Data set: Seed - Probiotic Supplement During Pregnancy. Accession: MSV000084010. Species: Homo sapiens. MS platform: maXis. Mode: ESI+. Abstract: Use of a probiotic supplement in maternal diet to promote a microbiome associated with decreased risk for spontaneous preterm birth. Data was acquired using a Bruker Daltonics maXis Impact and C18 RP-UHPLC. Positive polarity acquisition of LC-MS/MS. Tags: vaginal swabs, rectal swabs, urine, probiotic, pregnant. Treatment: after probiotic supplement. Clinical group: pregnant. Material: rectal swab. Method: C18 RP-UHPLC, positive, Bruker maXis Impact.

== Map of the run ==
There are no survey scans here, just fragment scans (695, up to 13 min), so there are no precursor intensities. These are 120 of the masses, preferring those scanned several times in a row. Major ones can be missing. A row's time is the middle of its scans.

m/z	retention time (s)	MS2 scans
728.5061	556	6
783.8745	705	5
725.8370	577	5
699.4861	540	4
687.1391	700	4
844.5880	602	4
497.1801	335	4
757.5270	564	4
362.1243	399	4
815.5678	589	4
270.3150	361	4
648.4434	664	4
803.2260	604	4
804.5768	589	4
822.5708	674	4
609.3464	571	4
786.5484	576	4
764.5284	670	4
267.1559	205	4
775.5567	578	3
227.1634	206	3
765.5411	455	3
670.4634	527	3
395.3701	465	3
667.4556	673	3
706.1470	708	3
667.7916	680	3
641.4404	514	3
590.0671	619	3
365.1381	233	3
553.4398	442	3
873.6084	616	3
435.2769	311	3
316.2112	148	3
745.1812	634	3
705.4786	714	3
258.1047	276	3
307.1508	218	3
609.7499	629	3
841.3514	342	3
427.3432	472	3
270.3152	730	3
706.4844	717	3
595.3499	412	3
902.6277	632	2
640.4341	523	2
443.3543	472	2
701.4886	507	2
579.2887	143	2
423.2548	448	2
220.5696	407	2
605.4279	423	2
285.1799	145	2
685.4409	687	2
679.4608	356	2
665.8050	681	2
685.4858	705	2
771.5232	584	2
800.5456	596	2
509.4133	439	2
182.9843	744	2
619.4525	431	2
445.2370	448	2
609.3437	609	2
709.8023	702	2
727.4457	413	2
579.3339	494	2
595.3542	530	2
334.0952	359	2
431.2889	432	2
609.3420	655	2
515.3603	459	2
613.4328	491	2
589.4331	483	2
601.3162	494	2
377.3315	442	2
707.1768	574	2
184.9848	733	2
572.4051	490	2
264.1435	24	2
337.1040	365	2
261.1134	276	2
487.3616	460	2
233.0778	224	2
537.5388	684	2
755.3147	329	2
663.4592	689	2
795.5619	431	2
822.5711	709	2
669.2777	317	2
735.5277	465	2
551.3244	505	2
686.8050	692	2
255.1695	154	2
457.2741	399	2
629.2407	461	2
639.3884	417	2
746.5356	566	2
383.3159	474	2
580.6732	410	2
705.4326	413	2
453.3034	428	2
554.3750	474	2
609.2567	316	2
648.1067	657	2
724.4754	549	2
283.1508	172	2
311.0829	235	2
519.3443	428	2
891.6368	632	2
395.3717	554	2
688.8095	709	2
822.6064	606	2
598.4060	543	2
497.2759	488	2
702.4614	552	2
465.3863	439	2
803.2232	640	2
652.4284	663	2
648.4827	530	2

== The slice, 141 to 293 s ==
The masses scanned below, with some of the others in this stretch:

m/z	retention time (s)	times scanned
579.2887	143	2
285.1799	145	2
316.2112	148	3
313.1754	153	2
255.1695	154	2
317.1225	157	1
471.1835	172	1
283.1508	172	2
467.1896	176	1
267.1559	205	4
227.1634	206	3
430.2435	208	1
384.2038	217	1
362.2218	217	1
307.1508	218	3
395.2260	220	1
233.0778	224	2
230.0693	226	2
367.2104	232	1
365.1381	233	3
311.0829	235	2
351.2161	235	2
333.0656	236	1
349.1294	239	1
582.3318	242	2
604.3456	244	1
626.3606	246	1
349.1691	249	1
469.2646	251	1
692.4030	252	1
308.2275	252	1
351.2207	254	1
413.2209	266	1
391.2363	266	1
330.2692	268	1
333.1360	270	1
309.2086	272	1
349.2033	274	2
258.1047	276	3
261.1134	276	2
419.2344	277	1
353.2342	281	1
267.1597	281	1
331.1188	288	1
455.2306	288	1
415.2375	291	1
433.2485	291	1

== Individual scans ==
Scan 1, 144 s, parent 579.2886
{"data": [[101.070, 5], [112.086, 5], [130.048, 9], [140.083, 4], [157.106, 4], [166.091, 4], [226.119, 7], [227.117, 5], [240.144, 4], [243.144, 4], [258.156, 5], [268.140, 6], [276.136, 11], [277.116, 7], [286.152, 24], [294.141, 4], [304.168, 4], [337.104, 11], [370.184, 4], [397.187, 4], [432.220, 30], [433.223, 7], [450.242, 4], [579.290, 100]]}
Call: Mass differences fit C5H7NO3 to 450.242. By mass alone: 101.070 C4H9N2O+.

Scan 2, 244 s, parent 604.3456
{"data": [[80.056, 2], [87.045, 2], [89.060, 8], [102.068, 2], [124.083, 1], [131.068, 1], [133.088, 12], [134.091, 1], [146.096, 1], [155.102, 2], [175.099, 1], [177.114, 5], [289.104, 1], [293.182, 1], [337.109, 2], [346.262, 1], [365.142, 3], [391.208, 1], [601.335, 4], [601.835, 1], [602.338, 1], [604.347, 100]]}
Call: By mass alone: 89.060 C4H9O2+, 87.045 C4H7O2+.

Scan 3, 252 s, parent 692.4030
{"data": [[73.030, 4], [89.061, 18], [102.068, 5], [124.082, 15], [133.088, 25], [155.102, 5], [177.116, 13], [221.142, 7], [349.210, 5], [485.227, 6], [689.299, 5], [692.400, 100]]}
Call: By mass alone: 89.061 C4H9O2+, 73.030 C3H5O2+.

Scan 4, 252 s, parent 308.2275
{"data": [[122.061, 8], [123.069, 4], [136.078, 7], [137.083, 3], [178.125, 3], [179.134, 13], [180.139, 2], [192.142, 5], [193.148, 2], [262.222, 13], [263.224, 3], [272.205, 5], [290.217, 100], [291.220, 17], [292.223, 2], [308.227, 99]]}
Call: Mass differences fit H2O to 290.217, CH2O2 to 262.222.

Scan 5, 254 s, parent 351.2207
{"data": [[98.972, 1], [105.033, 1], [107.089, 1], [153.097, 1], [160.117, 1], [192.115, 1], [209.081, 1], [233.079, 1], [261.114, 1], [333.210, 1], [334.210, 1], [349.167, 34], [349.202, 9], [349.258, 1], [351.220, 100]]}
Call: Best ion formula, uncertain: C20H31O5+. A better scan would help confirm this.

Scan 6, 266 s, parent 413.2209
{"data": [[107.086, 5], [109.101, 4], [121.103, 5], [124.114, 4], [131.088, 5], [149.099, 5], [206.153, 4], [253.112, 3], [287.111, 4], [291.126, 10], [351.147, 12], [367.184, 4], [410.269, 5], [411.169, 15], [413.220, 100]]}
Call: By mass alone: 124.114 C8H14N+, 121.103 C9H13+.

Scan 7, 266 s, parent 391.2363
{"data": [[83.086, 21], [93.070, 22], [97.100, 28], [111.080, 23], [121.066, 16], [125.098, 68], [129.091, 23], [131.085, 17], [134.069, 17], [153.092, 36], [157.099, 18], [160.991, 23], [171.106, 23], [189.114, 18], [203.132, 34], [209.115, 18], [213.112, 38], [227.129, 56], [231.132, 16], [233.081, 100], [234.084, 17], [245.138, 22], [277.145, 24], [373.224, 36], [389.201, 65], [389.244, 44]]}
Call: Best ion formula, uncertain: C19H35O8+. A better scan would help confirm this. (p = 0.78).
Peak assignments:
83.086: C6H11+
93.070: C7H9+
97.100: C7H13+
111.080: C7H11O+
121.066: C8H9O+
125.098: C8H13O+
129.091: C7H13O2+
131.085: C10H11+
153.092: C9H13O2+
189.114: C9H17O4+
213.112: C11H17O4+
227.129: C12H19O4+
245.138: C12H21O5+
277.145: C16H21O4+
373.224: C19H33O7+ loss of H2O

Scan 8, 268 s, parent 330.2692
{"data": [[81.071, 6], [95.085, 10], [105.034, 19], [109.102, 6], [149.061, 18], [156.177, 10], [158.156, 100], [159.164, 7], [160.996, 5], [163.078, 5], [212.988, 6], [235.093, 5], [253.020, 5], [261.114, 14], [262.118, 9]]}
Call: By mass alone: 156.177 C10H22N+, 109.102 C8H13+, 81.071 C6H9+.

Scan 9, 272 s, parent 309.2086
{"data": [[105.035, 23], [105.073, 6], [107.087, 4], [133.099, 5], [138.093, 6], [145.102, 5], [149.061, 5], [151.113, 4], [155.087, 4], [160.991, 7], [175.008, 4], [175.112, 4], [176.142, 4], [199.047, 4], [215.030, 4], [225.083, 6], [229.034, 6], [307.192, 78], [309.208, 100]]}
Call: Tentative formulas, best first: C18H29O4+ 0.32. By mass alone: 107.087 C8H11+.

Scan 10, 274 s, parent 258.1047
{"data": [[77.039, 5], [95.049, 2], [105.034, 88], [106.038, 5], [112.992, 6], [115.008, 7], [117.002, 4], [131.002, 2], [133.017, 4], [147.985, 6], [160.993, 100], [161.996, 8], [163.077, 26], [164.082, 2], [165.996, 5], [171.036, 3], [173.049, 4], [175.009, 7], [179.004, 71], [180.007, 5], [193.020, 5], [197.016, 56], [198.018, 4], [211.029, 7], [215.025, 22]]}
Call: Likely metal adduct ion. (p = 0.55)

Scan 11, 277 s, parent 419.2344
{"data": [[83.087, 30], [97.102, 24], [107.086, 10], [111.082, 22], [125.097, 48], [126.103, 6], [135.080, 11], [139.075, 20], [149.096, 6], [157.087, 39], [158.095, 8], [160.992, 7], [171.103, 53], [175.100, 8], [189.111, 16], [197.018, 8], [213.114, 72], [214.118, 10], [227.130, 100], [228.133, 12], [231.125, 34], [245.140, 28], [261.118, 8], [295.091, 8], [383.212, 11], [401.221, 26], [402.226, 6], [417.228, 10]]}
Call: Tentative formulas, best first: C23H32FN2O4+ 0.12. Mass differences fit H2O to 401.221, 2 H2O to 383.212. By mass alone: 111.082 C7H11O+, 97.102 C7H13+, 83.087 C6H11+.

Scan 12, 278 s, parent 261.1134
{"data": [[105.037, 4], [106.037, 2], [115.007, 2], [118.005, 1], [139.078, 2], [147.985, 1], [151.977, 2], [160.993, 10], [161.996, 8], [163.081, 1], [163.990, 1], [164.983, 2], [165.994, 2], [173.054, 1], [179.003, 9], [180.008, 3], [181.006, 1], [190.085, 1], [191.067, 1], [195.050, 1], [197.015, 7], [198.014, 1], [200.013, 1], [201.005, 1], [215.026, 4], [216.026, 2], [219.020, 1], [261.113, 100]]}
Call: Best ion formula, uncertain: C13H18NaO4+. Another ion of the same compound would help confirm this.

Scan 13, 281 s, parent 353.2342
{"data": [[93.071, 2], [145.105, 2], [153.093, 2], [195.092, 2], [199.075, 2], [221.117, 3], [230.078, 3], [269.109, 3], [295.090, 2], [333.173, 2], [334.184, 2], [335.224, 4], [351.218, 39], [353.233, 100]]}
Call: Best ion formula, uncertain: C18H34NaO5+. A better scan would help confirm this.

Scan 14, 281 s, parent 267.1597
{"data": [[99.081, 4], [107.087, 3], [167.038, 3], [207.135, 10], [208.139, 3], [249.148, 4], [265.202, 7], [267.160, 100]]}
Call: Ion formula C15H23O4+; adduct and structure open. A better scan would help confirm this.

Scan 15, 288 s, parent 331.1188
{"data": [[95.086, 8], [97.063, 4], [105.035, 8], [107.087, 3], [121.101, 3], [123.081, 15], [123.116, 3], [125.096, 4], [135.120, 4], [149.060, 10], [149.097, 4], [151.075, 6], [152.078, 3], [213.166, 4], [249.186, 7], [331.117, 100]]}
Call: Best ion formula, uncertain: C18H19O6+. Another ion of the same compound would help confirm this. (p = 0.60).
Peak assignments:
95.086: C7H11+
97.063: C6H9O+
105.035: C7H5O+
107.087: C8H11+
121.101: C9H13+
123.081: C8H11O+
125.096: C8H13O+
149.060: C9H9O2+
149.097: C10H13O+
151.075: C9H11O2+
331.117: precursor

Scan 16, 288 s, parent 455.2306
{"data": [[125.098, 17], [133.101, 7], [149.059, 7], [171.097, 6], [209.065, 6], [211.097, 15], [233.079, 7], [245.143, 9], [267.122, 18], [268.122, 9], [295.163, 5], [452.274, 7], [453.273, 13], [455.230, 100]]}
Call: Best ion formula, uncertain: C21H36NaO9+.
Peak assignments:
125.098: C8H13O+
133.101: C10H13+
171.097: C7H16NaO3+
209.065: C7H13O7+
211.097: C11H15O4+
455.230: precursor

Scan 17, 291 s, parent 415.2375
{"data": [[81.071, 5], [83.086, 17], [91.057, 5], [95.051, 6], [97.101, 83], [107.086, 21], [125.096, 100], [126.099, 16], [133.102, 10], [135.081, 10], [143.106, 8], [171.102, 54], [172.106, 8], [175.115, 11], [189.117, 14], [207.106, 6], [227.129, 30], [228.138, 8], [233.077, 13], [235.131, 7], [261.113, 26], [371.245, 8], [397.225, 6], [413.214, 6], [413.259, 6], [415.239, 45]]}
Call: Best ion formula, uncertain: C21H35O8+. A better scan would help confirm this. (p = 0.73).
Peak assignments:
81.071: C6H9+
83.086: C6H11+
95.051: C6H7O+
97.101: C7H13+
107.086: C8H11+
125.096: C8H13O+
133.102: C10H13+
135.081: C9H11O+
143.106: C8H15O2+
171.102: C9H15O3+
227.129: C12H19O4+
235.131: C14H19O3+
371.245: C20H35O6+ loss of CO2
397.225: C21H33O7+ loss of H2O

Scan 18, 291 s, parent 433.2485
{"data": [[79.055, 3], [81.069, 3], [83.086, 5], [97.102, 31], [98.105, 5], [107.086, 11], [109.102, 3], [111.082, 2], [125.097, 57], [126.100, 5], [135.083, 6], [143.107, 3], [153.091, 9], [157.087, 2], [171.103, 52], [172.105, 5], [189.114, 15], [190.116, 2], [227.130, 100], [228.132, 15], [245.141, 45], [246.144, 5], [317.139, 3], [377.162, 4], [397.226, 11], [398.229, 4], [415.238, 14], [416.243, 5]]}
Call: Best ion formula, uncertain: C21H37O9+.
Peak assignments:
83.086: C6H11+
97.102: C7H13+
107.086: C8H11+
125.097: C8H13O+
135.083: C9H11O+
153.091: C9H13O2+
171.103: C9H15O3+
189.114: C9H17O4+
227.130: C12H19O4+
245.141: C12H21O5+
397.226: C21H33O7+ loss of 2 H2O
415.238: C21H35O8+ loss of H2O

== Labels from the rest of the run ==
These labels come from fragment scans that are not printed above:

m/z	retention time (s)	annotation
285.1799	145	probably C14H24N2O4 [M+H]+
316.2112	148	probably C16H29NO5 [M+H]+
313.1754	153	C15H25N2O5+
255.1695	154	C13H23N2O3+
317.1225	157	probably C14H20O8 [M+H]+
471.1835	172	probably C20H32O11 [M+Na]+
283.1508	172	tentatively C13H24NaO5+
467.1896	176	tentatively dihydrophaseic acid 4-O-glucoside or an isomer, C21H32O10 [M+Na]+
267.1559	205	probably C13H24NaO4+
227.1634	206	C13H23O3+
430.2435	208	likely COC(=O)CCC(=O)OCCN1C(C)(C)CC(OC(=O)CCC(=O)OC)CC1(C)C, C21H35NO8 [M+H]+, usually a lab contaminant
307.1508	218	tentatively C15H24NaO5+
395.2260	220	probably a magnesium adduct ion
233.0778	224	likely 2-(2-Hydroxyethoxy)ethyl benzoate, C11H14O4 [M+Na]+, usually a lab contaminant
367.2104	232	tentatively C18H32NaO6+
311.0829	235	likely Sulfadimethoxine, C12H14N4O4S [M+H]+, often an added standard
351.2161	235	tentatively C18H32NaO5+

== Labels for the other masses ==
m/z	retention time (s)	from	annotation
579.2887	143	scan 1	unknown
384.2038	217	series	likely an ethoxylated polymer, one of a series with steps of C2H4O
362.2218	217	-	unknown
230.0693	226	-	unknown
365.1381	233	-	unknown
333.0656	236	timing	probably [M+Na]+ of the molecule that gives 311.0829 (likely Sulfadimethoxine), often an added standard
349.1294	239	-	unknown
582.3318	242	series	likely an ethoxylated polymer, one of a series with steps of C2H4O
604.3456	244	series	likely an ethoxylated polymer, one of a series with steps of C2H4O
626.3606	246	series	likely an ethoxylated polymer, one of a series with steps of C2H4O
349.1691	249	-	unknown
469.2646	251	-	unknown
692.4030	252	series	likely an ethoxylated polymer, one of a series with steps of C2H4O
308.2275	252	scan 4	unknown
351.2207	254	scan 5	tentatively C20H31O5+
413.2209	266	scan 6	unknown
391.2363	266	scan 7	tentatively C19H35O8+
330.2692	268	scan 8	unknown
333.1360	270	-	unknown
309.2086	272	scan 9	unknown
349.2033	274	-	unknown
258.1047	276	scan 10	probably a metal adduct ion
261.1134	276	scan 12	tentatively C13H18NaO4+
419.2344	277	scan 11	unknown
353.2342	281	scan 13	tentatively C18H34NaO5+
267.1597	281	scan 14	probably C15H23O4+
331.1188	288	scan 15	tentatively C18H19O6+
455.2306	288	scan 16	tentatively C21H36NaO9+
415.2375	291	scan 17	tentatively C21H35O8+
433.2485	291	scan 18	tentatively C21H37O9+

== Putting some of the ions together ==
- At 235 s, 2 masses probably come from one molecule, likely Sulfadimethoxine (C12H14N4O4S), often an added standard: 311.0829 [M+H]+ and 333.0656 [M+Na]+.